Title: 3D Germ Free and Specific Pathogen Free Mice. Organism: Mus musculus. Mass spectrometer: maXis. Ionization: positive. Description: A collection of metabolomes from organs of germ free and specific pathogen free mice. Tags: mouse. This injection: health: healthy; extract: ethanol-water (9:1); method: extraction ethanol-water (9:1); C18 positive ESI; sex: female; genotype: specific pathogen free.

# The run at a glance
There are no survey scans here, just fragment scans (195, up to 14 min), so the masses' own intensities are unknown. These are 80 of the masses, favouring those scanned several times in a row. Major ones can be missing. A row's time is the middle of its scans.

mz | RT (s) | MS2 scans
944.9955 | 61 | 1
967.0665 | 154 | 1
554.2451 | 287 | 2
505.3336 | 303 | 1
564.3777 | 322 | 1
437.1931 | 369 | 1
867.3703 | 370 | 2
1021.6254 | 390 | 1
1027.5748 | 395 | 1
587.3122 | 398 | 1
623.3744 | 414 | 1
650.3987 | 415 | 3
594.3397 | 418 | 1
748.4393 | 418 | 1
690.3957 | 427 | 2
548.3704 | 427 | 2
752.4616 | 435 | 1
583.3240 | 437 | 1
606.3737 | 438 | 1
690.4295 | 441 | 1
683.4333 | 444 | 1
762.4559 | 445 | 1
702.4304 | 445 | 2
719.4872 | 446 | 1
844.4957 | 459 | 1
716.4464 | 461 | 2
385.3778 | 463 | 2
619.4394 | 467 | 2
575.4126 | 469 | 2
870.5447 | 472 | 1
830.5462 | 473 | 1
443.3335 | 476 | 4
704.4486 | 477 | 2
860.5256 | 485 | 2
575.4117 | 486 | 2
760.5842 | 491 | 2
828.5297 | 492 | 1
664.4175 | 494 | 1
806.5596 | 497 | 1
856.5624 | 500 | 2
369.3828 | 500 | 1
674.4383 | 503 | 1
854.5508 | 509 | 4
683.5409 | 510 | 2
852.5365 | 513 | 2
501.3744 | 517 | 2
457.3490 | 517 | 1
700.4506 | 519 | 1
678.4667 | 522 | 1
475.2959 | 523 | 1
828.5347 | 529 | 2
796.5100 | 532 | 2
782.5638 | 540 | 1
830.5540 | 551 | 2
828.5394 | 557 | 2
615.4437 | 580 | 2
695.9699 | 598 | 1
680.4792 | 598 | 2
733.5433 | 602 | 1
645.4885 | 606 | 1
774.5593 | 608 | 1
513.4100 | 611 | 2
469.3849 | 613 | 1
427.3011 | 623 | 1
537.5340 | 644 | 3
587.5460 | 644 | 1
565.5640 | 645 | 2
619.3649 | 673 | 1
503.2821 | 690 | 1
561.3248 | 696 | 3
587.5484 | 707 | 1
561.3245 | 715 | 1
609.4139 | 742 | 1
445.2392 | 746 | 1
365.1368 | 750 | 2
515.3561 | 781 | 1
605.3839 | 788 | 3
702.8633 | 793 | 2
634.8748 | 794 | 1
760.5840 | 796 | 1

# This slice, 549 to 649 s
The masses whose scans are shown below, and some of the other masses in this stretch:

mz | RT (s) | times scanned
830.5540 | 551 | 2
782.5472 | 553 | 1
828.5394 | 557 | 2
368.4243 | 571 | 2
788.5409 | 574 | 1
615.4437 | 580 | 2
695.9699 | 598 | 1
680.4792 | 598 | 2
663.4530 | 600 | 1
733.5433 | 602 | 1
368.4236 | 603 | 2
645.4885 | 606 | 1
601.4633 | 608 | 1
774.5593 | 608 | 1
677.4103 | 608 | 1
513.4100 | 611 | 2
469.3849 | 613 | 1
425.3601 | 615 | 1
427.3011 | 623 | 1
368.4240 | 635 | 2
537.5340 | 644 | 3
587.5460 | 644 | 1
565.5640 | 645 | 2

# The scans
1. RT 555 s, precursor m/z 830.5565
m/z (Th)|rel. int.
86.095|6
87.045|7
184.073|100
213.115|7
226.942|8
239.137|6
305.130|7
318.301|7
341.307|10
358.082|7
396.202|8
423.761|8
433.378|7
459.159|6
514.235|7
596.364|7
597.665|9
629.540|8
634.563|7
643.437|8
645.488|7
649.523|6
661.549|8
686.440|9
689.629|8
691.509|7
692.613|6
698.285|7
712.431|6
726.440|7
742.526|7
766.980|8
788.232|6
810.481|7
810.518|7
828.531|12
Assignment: Ion formula probably C44H81NO11P+. This scan alone may not settle the call. Confidence 0.78.
Peak formulas, by exact mass: 691.509 = C41H72O6P+; 686.440 = C36H65NO9P+; 643.437 = C35H64O8P+; 634.563 = C36H76NO7+; 433.378 = C25H54O3P+; 396.202 = C20H30NO7+; 318.301 = C18H40NO3+; 305.130 = C17H22O3P+

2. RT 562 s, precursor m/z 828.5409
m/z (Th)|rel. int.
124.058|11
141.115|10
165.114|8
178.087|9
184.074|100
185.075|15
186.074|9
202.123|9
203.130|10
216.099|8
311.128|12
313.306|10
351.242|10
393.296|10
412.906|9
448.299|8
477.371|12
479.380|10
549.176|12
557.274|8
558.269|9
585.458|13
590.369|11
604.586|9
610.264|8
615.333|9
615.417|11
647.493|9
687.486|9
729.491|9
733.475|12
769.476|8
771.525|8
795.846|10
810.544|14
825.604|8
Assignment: A weak lead: PC 36:5;O3, C44H78NO11P, [M+H]+. This scan alone may not settle the call. Confidence 0.52.
Peak formulas, by exact mass: 687.486 = C41H67O8+; 615.417 = C36H57NO7+•; 615.333 = C31H52O10P+; 477.371 = C26H54O5P+; 311.128 = C19H19O4+; 216.099 = C6H19NO5P+; 203.130 = C13H17NO+•; 202.123 = C13H16NO+; 178.087 = C10H12NO2+

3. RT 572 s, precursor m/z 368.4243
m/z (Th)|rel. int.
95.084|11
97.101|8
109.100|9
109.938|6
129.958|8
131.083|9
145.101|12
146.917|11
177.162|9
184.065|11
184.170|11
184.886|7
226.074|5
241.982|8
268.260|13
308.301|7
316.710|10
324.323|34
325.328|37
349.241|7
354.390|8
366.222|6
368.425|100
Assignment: Ion formula probably C25H54N+. This scan alone may not settle the call.

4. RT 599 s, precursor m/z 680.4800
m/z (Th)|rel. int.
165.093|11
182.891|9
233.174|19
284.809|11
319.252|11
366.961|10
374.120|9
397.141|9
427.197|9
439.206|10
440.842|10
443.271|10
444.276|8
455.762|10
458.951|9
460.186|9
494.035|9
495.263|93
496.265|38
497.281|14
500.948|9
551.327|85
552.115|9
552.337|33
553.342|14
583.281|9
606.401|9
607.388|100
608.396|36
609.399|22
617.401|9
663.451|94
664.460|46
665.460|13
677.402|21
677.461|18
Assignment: [M+NH4]+ of C42H63O4P, probably Tris(2,4-di-tert-butylphenyl)phosphate, CC(C)(C)c1ccc(OP(=O)(Oc2ccc(C(C)(C)C)cc2C(C)(C)C)Oc2ccc(C(C)(C)C)cc2C(C)(C)C)c(C(C)(C)C)c1. Confidence 0.79. Likely class: Organic phosphoric acids and derivatives.
Peak formulas, by exact mass: 664.460 = C42H65O4P+•; 663.451 = C42H64O4P+ loss of NH3; 608.396 = C38H57O4P+•; 607.388 = C38H56O4P+ loss of C4H11N; 552.337 = C34H49O4P+•; 551.327 = C34H48O4P+; 497.281 = C30H42O4P+; 443.271 = C27H40O3P+; 439.206 = C26H32O4P+
Chance of each structure for C42H63O4P [M+NH4]+: Tris(2,4-di-tert-butylphenyl)phosphate, CC(C)(C)c1ccc(OP(=O)(Oc2ccc(C(C)(C)C)cc2C(C)(C)C)Oc2ccc(C(C)(C)C)cc2C(C)(C)C)c(C(C)(C)C)c1, p=0.79; none of these, p=0.21

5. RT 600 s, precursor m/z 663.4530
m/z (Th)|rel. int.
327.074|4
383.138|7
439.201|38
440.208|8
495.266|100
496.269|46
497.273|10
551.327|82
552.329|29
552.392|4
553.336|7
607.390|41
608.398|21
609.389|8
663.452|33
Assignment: Comes out with scan 4, and the two masses fit one molecule, C42H63O4P, as [M+NH4]+ there and [M+H]+ here. Tris(2,4-di-tert-butylphenyl)phosphate, C42H63O4P, [M+H]+, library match (level 2). SMILES CC(C)(C)c1ccc(OP(=O)(Oc2ccc(C(C)(C)C)cc2C(C)(C)C)Oc2ccc(C(C)(C)C)cc2C(C)(C)C)c(C(C)(C)C)c1. Belongs to Organic acids and derivatives > Organic phosphoric acids and derivatives.
Peak formulas, by exact mass: 663.452 = C42H64O4P+ precursor; 608.398 = C38H57O4P+•; 607.390 = C38H56O4P+ loss of C4H8; 551.327 = C34H48O4P+; 495.266 = C30H40O4P+; 439.201 = C26H32O4P+; 383.138 = C22H24O4P+

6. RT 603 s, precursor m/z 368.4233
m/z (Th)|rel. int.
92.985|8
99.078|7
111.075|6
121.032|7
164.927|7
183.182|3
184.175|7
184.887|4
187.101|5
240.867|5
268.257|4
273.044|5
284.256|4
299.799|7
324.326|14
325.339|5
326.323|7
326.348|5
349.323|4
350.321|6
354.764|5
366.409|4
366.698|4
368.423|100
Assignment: Ion formula probably C25H54N+. This scan alone may not settle the call.

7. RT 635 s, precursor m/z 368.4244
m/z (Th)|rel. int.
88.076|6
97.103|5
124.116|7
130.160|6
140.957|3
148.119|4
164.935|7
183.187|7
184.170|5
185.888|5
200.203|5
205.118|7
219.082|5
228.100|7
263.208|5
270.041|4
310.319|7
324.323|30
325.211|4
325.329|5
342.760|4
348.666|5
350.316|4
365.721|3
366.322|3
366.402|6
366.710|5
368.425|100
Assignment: Ion formula probably C25H54N+.

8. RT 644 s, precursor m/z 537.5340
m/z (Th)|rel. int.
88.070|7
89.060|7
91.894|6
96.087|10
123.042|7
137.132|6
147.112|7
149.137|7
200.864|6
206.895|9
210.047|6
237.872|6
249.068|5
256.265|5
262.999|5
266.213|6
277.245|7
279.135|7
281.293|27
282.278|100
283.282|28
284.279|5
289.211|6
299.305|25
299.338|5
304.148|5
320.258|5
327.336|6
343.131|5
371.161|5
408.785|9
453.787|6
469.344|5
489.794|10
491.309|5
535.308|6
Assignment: C34H69N2O2+; most likely C34H68N2O2 as [M+H]+. No structure assigned. Confidence 0.77.
Peak formulas, by exact mass: 327.336 = C20H43N2O+; 299.305 = C18H39N2O+; 282.278 = C18H36NO+; 281.293 = C18H37N2+; 266.213 = C16H28NO2+; 147.112 = C6H15N2O2+; 137.132 = C10H17+
Chance of each structure for C34H68N2O2 [M+H]+: N-[2-(hexadecanoylamino)ethyl]hexadecanamide, CCCCCCCCCCCCCCCC(=O)NCCNC(=O)CCCCCCCCCCCCCCC, p=0.29; 2-hexyl-N-[2-(2-hexyldecanoylamino)ethyl]decanamide, CCCCCCCCC(CCCCCC)C(=O)NCCNC(=O)C(CCCCCC)CCCCCCCC, p=0.04; none of these, p=0.67

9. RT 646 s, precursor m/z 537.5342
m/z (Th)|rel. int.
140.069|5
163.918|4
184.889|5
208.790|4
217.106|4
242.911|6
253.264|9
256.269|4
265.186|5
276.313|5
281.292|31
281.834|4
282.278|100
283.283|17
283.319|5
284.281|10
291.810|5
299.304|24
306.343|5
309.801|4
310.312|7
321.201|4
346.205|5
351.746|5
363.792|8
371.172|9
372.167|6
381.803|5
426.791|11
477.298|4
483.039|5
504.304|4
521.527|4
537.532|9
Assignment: C34H69N2O2+; most likely C34H68N2O2 as [M+H]+. No structure assigned. Confidence 0.79.
Peak formulas, by exact mass: 537.532 = C34H69N2O2+ precursor; 310.312 = C20H40NO+; 299.304 = C18H39N2O+; 282.278 = C18H36NO+; 253.264 = C16H33N2+
Chance of each structure for C34H68N2O2 [M+H]+: N-[2-(hexadecanoylamino)ethyl]hexadecanamide, CCCCCCCCCCCCCCCC(=O)NCCNC(=O)CCCCCCCCCCCCCCC, p=0.34; 2-hexyl-N-[2-(2-hexyldecanoylamino)ethyl]decanamide, CCCCCCCCC(CCCCCC)C(=O)NCCNC(=O)C(CCCCCC)CCCCCCCC, p=0.04; none of these, p=0.62

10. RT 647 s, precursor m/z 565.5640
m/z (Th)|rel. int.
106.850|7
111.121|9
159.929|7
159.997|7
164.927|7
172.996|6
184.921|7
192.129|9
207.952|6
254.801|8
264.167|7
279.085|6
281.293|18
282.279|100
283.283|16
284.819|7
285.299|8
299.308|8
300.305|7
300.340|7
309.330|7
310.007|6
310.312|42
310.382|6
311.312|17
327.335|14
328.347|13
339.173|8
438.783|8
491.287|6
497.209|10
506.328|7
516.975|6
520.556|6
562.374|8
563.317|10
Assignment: [M+H]+ of C36H72N2O2; a weak lead is N-[2-(hexadecanoylamino)ethyl]octadecanamide, CCCCCCCCCCCCCCCCCC(=O)NCCNC(=O)CCCCCCCCCCCCCCC or something close to it. This scan alone may not settle the call. Confidence 0.69.
Peak formulas, by exact mass: 327.335 = C20H43N2O+; 310.312 = C20H40NO+; 282.279 = C18H36NO+

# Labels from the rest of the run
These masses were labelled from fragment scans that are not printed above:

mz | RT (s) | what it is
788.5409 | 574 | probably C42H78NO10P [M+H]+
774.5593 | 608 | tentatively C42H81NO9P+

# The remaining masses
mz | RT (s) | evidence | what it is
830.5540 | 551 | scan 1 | tentatively C44H81NO11P+
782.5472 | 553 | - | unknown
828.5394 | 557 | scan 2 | tentatively PC 36:5;O3, C44H78NO11P [M+H]+
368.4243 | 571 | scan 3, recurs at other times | tentatively C25H54N+ (perhaps background, or a peak's tail)
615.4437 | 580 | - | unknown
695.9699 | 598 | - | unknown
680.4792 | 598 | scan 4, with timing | probably [M+NH4]+ of the molecule that gives 663.4530 (putatively Tris(2,4-di-tert-butylphenyl)phosphate), usually a lab contaminant
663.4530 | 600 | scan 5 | putatively Tris(2,4-di-tert-butylphenyl)phosphate, C42H63O4P [M+H]+, usually a lab contaminant
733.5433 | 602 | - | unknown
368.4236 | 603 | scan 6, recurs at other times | tentatively C25H54N+ (perhaps background, or a peak's tail)
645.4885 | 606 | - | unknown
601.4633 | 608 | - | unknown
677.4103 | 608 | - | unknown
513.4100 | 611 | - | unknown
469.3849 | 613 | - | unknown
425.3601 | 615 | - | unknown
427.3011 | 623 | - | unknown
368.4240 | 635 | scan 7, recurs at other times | tentatively C25H54N+ (perhaps background, or a peak's tail)
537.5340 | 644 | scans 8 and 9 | probably C34H68N2O2 [M+H]+
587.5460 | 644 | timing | probably [M+Na]+ of the molecule that gives 565.5640 (tentatively N-[2-(hexadecanoylamino)ethyl]octadecanamide or an isomer), usually a lab contaminant
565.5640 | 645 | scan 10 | tentatively N-[2-(hexadecanoylamino)ethyl]octadecanamide or an isomer, C36H72N2O2 [M+H]+, usually a lab contaminant

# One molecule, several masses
- At 600 s, 2 masses probably come from one molecule, putatively Tris(2,4-di-tert-butylphenyl)phosphate (C42H63O4P), usually a lab contaminant: 663.4530 [M+H]+ and 680.4792 [M+NH4]+.
- At 645 s, 2 masses probably come from one molecule, tentatively N-[2-(hexadecanoylamino)ethyl]octadecanamide or an isomer (C36H72N2O2), usually a lab contaminant: 565.5640 [M+H]+ and 587.5460 [M+Na]+.